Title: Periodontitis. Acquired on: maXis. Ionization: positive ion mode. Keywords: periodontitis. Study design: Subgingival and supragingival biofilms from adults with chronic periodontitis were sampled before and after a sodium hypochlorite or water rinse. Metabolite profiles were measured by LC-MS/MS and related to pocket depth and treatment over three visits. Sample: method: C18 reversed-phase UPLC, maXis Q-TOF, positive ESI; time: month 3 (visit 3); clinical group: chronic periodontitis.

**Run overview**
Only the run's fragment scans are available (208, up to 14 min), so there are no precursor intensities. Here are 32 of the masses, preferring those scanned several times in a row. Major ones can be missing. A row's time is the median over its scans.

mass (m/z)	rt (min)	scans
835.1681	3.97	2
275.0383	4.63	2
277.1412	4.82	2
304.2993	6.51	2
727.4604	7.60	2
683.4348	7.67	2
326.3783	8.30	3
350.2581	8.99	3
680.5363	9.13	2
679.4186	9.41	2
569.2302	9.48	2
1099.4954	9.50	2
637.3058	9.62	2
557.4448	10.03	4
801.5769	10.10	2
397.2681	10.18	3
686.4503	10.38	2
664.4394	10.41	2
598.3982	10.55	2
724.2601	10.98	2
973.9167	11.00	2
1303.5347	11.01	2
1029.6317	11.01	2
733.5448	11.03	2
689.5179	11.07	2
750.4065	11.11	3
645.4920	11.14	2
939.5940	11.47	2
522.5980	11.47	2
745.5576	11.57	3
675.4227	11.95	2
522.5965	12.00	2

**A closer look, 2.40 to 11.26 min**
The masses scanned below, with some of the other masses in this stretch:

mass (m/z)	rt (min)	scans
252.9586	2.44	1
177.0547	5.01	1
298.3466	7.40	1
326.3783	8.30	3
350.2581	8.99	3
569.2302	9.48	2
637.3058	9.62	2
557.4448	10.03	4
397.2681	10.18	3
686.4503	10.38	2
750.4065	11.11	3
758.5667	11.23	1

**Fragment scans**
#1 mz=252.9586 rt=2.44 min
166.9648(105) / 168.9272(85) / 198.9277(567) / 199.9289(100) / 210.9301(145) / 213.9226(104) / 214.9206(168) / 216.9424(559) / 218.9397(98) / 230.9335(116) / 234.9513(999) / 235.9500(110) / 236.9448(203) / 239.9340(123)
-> Precursor loses 3 H2O to 198.9277. Tentative formulas, best first: C9H6BrN2O2+, score 0.08.

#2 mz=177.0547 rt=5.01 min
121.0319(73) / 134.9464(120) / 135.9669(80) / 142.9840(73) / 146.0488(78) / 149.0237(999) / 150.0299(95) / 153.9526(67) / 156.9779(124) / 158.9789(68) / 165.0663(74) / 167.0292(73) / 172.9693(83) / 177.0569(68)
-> Likely formula C10H8O3 ([M+H]+, ion C10H9O3+). (p = 0.83).
Peak assignments: 177.0569: C10H9O3+ (precursor); 149.0237: C8H5O3+ loss of C2H4

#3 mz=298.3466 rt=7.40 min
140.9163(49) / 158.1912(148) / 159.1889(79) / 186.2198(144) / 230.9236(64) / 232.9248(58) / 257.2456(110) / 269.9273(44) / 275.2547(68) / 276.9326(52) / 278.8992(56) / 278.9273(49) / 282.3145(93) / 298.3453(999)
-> Tentative composition C20H44N+.

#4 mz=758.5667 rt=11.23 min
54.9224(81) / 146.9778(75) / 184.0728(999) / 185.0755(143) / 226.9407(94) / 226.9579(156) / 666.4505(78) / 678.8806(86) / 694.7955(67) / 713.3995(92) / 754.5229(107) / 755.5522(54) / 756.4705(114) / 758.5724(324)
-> Likely formula C42H80NO8P ([M+H]+, ion C42H81NO8P+). (p = 0.80). Likely class: Glycerophospholipids.
Peak assignments: 758.5724: C42H81NO8P+ (precursor); 184.0728: C5H15NO4P+

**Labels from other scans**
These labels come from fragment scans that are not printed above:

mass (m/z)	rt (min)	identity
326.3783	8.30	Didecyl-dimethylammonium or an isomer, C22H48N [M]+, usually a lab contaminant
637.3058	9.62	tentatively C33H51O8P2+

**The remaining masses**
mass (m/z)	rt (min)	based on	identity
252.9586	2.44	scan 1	not assigned
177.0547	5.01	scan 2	probably C10H8O3 [M+H]+
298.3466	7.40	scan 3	tentatively C20H44N+
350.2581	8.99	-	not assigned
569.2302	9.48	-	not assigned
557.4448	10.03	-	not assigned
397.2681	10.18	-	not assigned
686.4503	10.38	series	likely an ethoxylated polymer, in a series with steps of C2H4O
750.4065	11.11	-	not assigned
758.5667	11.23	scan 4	probably C42H80NO8P [M+H]+